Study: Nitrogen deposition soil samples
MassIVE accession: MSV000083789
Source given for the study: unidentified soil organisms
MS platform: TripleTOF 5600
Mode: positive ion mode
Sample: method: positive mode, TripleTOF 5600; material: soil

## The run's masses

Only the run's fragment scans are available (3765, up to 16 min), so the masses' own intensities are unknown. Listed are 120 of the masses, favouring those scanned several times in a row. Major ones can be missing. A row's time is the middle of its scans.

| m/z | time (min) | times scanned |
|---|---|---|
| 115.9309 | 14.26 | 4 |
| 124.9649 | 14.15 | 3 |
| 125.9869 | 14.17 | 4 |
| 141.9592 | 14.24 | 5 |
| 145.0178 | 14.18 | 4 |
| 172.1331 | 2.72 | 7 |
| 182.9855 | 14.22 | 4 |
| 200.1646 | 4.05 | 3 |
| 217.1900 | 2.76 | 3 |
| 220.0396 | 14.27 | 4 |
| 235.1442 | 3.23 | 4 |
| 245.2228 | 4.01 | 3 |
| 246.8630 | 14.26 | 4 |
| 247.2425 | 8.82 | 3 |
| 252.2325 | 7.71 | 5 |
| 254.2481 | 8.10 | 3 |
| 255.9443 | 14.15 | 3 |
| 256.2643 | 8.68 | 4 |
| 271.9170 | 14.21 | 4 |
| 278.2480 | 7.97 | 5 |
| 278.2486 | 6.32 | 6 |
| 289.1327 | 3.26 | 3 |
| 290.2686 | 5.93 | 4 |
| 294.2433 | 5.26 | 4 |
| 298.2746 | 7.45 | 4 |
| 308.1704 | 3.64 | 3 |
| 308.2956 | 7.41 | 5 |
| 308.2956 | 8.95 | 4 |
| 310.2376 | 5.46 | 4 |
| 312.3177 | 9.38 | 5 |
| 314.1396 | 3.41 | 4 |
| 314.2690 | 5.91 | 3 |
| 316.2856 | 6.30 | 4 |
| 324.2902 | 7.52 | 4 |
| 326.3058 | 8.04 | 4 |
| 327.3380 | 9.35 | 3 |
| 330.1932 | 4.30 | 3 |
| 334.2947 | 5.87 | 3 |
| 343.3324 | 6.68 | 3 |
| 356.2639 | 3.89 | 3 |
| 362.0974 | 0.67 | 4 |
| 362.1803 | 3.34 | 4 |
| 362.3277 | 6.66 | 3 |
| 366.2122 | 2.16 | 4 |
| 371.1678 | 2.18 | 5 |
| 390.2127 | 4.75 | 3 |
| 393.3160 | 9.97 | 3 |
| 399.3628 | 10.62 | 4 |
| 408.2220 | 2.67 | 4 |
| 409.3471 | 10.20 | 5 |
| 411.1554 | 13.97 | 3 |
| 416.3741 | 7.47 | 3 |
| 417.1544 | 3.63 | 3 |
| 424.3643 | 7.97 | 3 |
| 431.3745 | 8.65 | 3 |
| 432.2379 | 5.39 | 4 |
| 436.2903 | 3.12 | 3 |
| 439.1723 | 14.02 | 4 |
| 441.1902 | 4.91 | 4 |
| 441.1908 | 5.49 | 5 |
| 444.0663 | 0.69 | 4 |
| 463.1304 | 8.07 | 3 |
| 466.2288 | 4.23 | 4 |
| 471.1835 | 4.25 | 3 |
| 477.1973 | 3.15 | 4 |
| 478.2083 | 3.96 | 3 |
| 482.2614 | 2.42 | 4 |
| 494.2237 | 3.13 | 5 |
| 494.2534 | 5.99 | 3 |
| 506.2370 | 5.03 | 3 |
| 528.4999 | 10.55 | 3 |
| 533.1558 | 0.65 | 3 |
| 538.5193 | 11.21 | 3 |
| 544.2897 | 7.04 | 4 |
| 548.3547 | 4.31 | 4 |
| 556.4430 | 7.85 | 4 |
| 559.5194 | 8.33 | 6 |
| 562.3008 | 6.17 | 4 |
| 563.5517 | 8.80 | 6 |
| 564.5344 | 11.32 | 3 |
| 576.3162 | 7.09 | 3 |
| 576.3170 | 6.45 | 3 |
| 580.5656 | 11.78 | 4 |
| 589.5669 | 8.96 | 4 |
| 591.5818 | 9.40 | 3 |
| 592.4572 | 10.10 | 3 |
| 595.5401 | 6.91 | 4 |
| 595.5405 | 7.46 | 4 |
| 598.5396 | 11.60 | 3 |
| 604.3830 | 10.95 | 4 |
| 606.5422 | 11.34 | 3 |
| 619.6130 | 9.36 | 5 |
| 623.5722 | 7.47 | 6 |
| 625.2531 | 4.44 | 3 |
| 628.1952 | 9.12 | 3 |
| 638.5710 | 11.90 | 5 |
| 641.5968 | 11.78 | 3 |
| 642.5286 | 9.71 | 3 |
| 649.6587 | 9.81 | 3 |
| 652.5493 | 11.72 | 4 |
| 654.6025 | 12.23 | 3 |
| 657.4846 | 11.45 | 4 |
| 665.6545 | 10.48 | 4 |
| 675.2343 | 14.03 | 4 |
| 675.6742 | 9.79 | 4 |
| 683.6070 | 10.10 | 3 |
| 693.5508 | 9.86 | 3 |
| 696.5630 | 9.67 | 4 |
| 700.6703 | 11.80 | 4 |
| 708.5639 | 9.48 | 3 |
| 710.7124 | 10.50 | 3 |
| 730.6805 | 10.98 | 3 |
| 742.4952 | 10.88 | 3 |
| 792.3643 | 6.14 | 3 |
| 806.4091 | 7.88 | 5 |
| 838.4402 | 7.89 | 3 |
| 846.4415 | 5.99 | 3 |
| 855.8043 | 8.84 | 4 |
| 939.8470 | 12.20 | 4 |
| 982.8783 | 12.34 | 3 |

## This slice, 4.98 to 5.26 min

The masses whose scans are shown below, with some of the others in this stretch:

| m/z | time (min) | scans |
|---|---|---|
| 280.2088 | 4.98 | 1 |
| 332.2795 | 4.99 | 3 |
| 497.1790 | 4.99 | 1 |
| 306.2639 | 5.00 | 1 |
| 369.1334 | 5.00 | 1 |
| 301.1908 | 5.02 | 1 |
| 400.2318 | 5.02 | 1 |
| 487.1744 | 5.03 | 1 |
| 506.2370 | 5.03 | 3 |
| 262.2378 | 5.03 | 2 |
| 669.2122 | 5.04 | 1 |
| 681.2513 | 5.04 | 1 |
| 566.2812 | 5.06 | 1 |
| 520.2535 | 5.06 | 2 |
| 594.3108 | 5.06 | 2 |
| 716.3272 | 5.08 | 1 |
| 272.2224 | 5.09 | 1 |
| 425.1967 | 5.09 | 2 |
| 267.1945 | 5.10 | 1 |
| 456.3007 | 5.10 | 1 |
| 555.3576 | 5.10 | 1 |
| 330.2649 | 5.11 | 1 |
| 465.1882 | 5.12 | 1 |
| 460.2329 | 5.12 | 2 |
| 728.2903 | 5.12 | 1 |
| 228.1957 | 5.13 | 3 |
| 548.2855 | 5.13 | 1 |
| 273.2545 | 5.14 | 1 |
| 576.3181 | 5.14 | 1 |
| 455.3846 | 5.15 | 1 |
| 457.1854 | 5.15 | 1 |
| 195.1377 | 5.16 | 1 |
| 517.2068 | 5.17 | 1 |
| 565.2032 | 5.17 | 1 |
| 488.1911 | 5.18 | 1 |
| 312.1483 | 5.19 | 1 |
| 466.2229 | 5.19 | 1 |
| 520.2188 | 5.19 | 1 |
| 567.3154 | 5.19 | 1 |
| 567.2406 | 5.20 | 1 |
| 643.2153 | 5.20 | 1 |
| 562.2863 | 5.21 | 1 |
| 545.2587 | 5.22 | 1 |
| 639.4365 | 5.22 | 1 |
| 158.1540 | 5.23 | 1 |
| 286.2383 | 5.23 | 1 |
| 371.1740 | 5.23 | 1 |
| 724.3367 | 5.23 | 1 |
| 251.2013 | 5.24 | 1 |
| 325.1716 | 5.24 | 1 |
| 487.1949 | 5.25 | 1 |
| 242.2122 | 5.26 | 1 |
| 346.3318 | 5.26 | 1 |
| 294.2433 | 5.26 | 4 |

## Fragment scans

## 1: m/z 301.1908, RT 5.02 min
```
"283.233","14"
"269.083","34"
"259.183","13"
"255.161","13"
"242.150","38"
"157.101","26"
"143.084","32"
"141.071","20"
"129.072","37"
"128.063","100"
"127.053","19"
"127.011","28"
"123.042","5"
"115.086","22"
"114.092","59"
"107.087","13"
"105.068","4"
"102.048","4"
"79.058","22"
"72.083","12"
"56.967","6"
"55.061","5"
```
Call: Low-mass fragments fit 115.086 C5H11N2O+, 107.087 C8H11+. No confident formula. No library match.

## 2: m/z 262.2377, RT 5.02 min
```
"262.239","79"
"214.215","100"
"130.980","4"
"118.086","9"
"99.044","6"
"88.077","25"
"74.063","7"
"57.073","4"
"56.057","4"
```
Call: Composition C14H32NO3+; not identified further. A better scan would help confirm this.

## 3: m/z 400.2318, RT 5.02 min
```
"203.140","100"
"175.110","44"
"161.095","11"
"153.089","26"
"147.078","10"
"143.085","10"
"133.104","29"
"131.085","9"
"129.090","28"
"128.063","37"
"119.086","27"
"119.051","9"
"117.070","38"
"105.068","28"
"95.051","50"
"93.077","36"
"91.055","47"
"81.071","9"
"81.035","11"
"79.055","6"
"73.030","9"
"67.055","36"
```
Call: Low-mass fragments fit 119.086 C9H11+, 117.070 C9H9+, 91.055 C7H7+, 81.071 C6H9+, 79.055 C6H7+, 73.030 C3H5O2+, 67.055 C5H7+. No confident formula. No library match.

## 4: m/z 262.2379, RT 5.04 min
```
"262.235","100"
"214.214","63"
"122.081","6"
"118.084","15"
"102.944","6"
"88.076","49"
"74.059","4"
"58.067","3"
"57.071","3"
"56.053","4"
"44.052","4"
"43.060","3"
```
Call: Low-mass fragments fit 122.081 C4H12NO3+, 88.076 C4H10NO+, 74.059 C3H8NO+, 57.071 C4H9+. No confident formula. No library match.

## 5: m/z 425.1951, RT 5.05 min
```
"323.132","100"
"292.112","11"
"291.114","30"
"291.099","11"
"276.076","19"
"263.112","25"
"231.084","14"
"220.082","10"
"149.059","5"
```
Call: Tentative composition C25H29O6+. A better scan would help confirm this. Much of the strong signal is not assigned to this ion.

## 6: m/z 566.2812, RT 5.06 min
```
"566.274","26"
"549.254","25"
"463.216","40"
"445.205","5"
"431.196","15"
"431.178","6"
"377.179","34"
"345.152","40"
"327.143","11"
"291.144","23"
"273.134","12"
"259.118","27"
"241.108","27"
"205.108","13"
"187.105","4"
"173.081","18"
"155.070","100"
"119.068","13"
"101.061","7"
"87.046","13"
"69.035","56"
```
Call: Likely formula C25H40O13 ([M+NH4]+, ion C25H44NO13+).
Fragment ions:
- 69.035 C4H5O+
- 101.061 C5H9O2+
- 155.070 C8H11O3+
- 173.081 C8H13O4+
- 205.108 C9H17O5+
- 241.108 C12H17O5+
- 259.118 C12H19O6+
- 273.134 C13H21O6+
- 291.144 C13H23O7+
- 327.143 C16H23O7+
- 345.152 C16H25O8+
- 377.179 C17H29O9+ (loss of C8H15NO4)
- 431.178 C16H31O13+ (loss of C9H13N)
- 445.205 C21H33O10+ (loss of C4H11NO3)
- 463.216 C21H35O11+ (loss of C4H9NO2)
- 549.254 C25H41O13+ (loss of NH3)
Candidates for C25H40O13 [M+NH4]+, with the chance of each:
- COC(=O)CC(C)OC(=O)CC(C)OC(=O)CC(C)OC(=O)CC(C)OC(=O)CC(C)OC(=O)CC(C)O (in silico), p=19%
- something else, p=81%

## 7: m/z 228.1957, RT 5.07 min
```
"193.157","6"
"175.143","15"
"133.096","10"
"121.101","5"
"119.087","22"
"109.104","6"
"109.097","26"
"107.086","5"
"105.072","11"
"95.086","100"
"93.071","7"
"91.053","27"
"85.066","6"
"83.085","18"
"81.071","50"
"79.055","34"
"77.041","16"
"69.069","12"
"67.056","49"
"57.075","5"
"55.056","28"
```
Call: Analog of gabapentin (NCC1(CC(=O)O)CCCCC1); mass difference +56.0626, +C4H8. Ion C13H26NO2+, neutral C13H25NO2. The formula is firmer than the structure.
Fragment ions:
- 55.056 C4H7+ (loss of C9H19NO2)
- 67.056 C5H7+ (loss of C8H19NO2)
- 69.069 C5H9+ (loss of C8H17NO2)
- 79.055 C6H7+
- 81.071 C6H9+ (loss of C7H17NO2)
- 83.085 C6H11+ (loss of C7H15NO2)
- 93.071 C7H9+
- 95.086 C7H11+ (loss of C6H15NO2)
- 107.086 C8H11+
- 119.087 C9H11+
- 121.101 C9H13+
- 193.157 C13H21O+ (loss of H2O + NH3)

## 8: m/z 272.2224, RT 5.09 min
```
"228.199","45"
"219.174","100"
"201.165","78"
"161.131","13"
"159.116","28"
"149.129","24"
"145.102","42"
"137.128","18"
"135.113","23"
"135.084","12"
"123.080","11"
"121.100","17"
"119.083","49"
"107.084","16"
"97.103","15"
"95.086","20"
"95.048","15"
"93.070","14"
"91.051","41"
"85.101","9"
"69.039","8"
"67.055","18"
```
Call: Composition C15H30NO3+; not identified further.
Fragment ions:
- 67.055 C5H7+
- 85.101 C6H13+ (loss of C9H17NO3)
- 93.070 C7H9+
- 95.048 C6H7O+
- 95.086 C7H11+ (loss of C8H19NO3)
- 97.103 C7H13+ (loss of C8H17NO3)
- 121.100 C9H13+
- 123.080 C8H11O+
- 145.102 C11H13+
- 159.116 C12H15+
- 201.165 C15H21+
- 219.174 C15H23O+ (loss of 2 H2O + NH3)

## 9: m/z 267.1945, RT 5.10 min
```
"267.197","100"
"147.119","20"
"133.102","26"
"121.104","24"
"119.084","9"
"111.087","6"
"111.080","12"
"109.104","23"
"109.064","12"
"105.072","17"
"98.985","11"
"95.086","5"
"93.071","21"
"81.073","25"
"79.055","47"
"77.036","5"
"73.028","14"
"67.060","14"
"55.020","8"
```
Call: Composition C16H27O3+; not identified further. A better scan would help confirm this.
Fragment ions:
- 73.028 C3H5O2+ (loss of C13H22O)
- 79.055 C6H7+ (loss of C10H20O3)
- 93.071 C7H9+ (loss of C9H18O3)
- 95.086 C7H11+ (loss of C9H16O3)
- 109.064 C7H9O+ (loss of C9H18O2)
- 111.080 C7H11O+ (loss of C9H16O2)
- 133.102 C10H13+ (loss of C6H14O3)
- 147.119 C11H15+ (loss of C5H12O3)
- 267.197 C16H27O3+ precursor

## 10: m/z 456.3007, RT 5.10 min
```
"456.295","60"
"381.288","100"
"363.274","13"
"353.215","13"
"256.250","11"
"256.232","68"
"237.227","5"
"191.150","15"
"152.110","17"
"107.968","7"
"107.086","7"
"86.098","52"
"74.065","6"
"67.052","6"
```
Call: Low-mass fragments fit 107.086 C8H11+, 86.098 C5H12N+. No confident formula. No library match.

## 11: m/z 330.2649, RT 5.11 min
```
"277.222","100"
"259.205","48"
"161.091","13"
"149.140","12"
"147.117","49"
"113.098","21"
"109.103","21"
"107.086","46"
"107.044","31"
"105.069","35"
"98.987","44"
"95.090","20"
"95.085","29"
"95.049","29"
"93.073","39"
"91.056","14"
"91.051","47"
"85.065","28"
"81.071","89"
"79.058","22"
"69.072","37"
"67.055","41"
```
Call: Composition C18H36NO4+; not identified further.
Fragment ions:
- 67.055 C5H7+
- 81.071 C6H9+
- 85.065 C5H9O+
- 95.049 C6H7O+
- 95.085 C7H11+
- 105.069 C8H9+
- 107.086 C8H11+
- 109.103 C8H13+
- 147.117 C11H15+
- 259.205 C18H27O+

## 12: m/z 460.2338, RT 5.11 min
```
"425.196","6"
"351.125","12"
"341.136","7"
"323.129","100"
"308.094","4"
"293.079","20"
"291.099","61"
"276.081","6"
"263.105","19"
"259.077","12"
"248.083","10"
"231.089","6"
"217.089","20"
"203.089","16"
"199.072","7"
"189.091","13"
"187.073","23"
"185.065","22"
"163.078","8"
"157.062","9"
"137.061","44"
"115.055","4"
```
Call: Likely formula C25H30O7 ([M+NH4]+, ion C25H34NO7+). Much of the strong signal is not assigned to this ion.

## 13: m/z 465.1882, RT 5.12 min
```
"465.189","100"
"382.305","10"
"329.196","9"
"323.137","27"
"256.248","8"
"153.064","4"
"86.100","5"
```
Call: Appears at about the same time as scan 12, and the two masses fit one molecule, C25H30O7, as [M+NH4]+ there and [M+Na]+ here. That would make the ion C25H30NaO7+.

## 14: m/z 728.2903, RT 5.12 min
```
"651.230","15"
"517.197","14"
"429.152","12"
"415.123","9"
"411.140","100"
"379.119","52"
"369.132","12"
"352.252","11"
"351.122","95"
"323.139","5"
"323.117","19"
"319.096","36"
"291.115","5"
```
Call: Tentative formulas, best first: C37H46NO14+, score 0.10. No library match.

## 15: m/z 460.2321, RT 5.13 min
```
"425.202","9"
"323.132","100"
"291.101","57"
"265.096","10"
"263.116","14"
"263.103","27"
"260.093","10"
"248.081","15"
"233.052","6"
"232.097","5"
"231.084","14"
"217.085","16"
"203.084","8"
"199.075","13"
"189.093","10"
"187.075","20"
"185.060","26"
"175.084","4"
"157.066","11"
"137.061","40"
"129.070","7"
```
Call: Composition C25H34NO7+; not identified further.
Fragment ions:
- 129.070 C10H9+
- 137.061 C8H9O2+
- 157.066 C11H9O+
- 185.060 C12H9O2+
- 187.075 C12H11O2+
- 189.093 C12H13O2+
- 199.075 C13H11O2+
- 203.084 C16H11+
- 217.085 C13H13O3+
- 232.097 C13H14NO3+
- 260.093 C14H14NO4+

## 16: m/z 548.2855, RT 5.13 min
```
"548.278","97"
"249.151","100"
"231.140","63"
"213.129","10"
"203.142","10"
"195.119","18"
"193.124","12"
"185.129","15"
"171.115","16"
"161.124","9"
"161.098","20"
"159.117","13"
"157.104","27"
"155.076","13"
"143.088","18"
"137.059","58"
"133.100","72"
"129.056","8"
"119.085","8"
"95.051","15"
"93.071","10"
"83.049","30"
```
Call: Low-mass fragments fit 93.071 C7H9+. No confident formula. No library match.

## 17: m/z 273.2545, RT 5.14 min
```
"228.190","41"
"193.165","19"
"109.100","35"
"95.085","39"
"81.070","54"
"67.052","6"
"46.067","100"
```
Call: Low-mass fragments fit 81.070 C6H9+, 46.067 C2H8N+. No confident formula. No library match.

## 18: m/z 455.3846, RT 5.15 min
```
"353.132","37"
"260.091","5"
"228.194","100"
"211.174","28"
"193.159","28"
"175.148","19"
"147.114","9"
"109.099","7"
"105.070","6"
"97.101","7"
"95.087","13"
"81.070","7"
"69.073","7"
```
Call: Possibly a dimer of the ion at 228.194. Low-mass fragments fit 105.070 C8H9+, 97.101 C7H13+, 95.087 C7H11+, 81.070 C6H9+. No confident formula. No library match.

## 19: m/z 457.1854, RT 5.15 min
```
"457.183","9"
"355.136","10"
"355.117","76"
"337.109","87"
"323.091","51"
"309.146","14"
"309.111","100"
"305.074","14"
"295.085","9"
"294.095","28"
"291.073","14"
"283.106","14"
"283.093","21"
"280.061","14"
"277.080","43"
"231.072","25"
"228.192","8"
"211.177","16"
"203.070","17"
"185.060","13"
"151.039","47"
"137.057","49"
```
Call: No confident formula. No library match.

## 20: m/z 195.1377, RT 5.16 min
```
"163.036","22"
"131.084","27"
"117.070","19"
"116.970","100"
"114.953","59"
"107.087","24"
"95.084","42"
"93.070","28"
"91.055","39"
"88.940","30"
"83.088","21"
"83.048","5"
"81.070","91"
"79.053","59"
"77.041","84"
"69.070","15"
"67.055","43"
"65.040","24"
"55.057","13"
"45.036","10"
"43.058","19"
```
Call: Likely formula C12H18O2 ([M+H]+, ion C12H19O2+). Much of the strong signal is not assigned to this ion.

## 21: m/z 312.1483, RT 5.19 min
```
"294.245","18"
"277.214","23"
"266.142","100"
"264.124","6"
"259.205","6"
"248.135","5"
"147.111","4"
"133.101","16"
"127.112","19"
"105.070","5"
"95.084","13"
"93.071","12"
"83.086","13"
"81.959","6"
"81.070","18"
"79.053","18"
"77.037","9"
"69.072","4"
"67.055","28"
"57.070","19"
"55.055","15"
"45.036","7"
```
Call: Neutral losses: CH2O2 to 266.142. Low-mass fragments fit 93.071 C7H9+, 83.086 C6H11+, 81.070 C6H9+, 67.055 C5H7+, 57.070 C4H9+, 55.055 C4H7+. No confident formula. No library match.

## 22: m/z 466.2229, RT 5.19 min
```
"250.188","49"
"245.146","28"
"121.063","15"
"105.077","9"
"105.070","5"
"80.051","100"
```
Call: Tentative composition C27H32NO6+. This ion alone may not settle the call. Much of the strong signal is not assigned to this ion.

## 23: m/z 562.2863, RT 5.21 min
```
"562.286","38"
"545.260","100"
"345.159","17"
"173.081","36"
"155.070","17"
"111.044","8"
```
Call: Tentative composition C26H44NO12+.
Fragment ions:
- 111.044 C6H7O2+
- 155.070 C8H11O3+
- 173.081 C8H13O4+
- 545.260 C26H41O12+ (loss of NH3)
- 562.286 C26H44NO12+ precursor

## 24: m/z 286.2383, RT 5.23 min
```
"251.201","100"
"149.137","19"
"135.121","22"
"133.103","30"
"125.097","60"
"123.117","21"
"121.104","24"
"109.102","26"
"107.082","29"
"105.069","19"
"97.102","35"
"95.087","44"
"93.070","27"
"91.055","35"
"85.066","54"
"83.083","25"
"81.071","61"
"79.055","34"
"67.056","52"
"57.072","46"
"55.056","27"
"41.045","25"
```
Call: Composition C16H32NO3+; not identified further.
Fragment ions:
- 55.056 C4H7+
- 67.056 C5H7+
- 79.055 C6H7+
- 81.071 C6H9+
- 85.066 C5H9O+
- 91.055 C7H7+
- 93.070 C7H9+
- 95.087 C7H11+ (loss of C9H21NO3)
- 97.102 C7H13+ (loss of C9H19NO3)
- 105.069 C8H9+
- 109.102 C8H13+ (loss of C8H19NO3)
- 123.117 C9H15+ (loss of C7H17NO3)
- 125.097 C8H13O+ (loss of C8H19NO2)
- 133.103 C10H13+
- 251.201 C16H27O2+ (loss of H2O + NH3)

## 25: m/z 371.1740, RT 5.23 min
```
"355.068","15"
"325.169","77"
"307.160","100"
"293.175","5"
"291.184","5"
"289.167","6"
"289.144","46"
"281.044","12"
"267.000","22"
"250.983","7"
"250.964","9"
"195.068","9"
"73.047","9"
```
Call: Composition C22H24N2NaO2+; not identified further. This ion alone may not settle the call. Much of the strong signal is not assigned to this ion.

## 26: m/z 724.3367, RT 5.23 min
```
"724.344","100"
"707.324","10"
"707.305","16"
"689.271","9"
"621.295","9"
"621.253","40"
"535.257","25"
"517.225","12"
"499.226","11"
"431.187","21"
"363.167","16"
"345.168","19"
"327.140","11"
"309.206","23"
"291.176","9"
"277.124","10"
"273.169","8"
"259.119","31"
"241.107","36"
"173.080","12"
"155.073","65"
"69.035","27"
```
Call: Tentative composition C32H54NO17+. Class: Carboxylic acids and derivatives. A better scan would help confirm this.
Fragment ions:
- 69.035 C4H5O+
- 173.080 C8H13O4+
- 241.107 C12H17O5+
- 259.119 C12H19O6+
- 273.169 C14H25O5+
- 277.124 C19H17O2+
- 291.176 C21H23O+
- 309.206 C18H29O4+
- 327.140 C23H19O2+
- 363.167 C16H27O9+
- 517.225 C24H37O12+
- 535.257 C21H43O15+ (loss of C11H11NO2)
- 621.253 C31H41O13+
- 621.295 C25H49O17+ (loss of C7H5N)
- 724.344 C32H54NO17+ precursor

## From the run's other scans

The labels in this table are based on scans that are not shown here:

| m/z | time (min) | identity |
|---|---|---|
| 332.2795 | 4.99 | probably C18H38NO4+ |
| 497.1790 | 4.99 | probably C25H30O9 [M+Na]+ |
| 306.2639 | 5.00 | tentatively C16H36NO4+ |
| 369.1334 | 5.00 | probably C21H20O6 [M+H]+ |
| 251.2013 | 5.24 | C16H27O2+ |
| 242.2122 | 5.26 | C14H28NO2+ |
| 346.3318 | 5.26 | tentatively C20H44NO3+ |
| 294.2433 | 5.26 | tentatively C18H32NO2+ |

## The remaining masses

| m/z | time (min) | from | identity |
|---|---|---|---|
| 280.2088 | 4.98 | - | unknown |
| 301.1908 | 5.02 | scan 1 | unknown |
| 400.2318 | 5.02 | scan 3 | unknown |
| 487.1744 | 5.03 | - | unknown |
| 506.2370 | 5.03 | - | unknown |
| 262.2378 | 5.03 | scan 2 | probably C14H32NO3+ |
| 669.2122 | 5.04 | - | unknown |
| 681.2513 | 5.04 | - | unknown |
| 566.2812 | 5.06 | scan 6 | probably C25H40O13 [M+NH4]+ |
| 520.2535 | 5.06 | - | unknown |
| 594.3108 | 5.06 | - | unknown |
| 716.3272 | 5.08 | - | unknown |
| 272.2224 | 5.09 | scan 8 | C15H30NO3+ |
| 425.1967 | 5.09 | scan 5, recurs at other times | tentatively C25H29O6+ (the spectrum may be mixed) (perhaps background, or a peak's tail) |
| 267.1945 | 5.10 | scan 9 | probably C16H27O3+ |
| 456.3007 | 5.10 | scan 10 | unknown |
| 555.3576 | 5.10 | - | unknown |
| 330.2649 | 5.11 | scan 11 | C18H36NO4+ |
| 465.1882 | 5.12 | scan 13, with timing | probably [M+Na]+ of the molecule that gives 460.2329 (C25H30O7) |
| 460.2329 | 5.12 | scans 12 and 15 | probably C25H30O7 [M+NH4]+ (the spectrum may be mixed) |
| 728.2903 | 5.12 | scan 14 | unknown |
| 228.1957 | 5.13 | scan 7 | C13H26NO2+ |
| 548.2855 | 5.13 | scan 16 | unknown |
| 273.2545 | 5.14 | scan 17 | unknown |
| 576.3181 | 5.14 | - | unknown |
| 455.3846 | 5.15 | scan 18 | unknown |
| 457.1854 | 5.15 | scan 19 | unknown |
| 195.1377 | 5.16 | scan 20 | probably C12H18O2 [M+H]+ (the spectrum may be mixed) |
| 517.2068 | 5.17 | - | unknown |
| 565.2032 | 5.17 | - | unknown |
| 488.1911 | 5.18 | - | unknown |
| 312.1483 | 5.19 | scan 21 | unknown |
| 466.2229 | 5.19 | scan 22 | tentatively C27H32NO6+ (the spectrum may be mixed) |
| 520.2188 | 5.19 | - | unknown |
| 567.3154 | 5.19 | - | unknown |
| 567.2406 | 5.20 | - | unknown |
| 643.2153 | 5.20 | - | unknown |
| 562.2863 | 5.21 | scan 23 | tentatively C26H44NO12+ |
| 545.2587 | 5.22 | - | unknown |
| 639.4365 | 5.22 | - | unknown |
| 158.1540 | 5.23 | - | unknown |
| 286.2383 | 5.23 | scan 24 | C16H32NO3+ |
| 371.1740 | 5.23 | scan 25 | probably C22H24N2NaO2+ (the spectrum may be mixed) |
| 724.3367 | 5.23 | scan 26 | tentatively C32H54NO17+ |
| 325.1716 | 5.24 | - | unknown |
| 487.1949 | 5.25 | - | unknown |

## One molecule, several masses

- At 5.12 min, 2 masses probably come from one molecule, C25H30O7: 460.2329 [M+NH4]+ and 465.1882 [M+Na]+.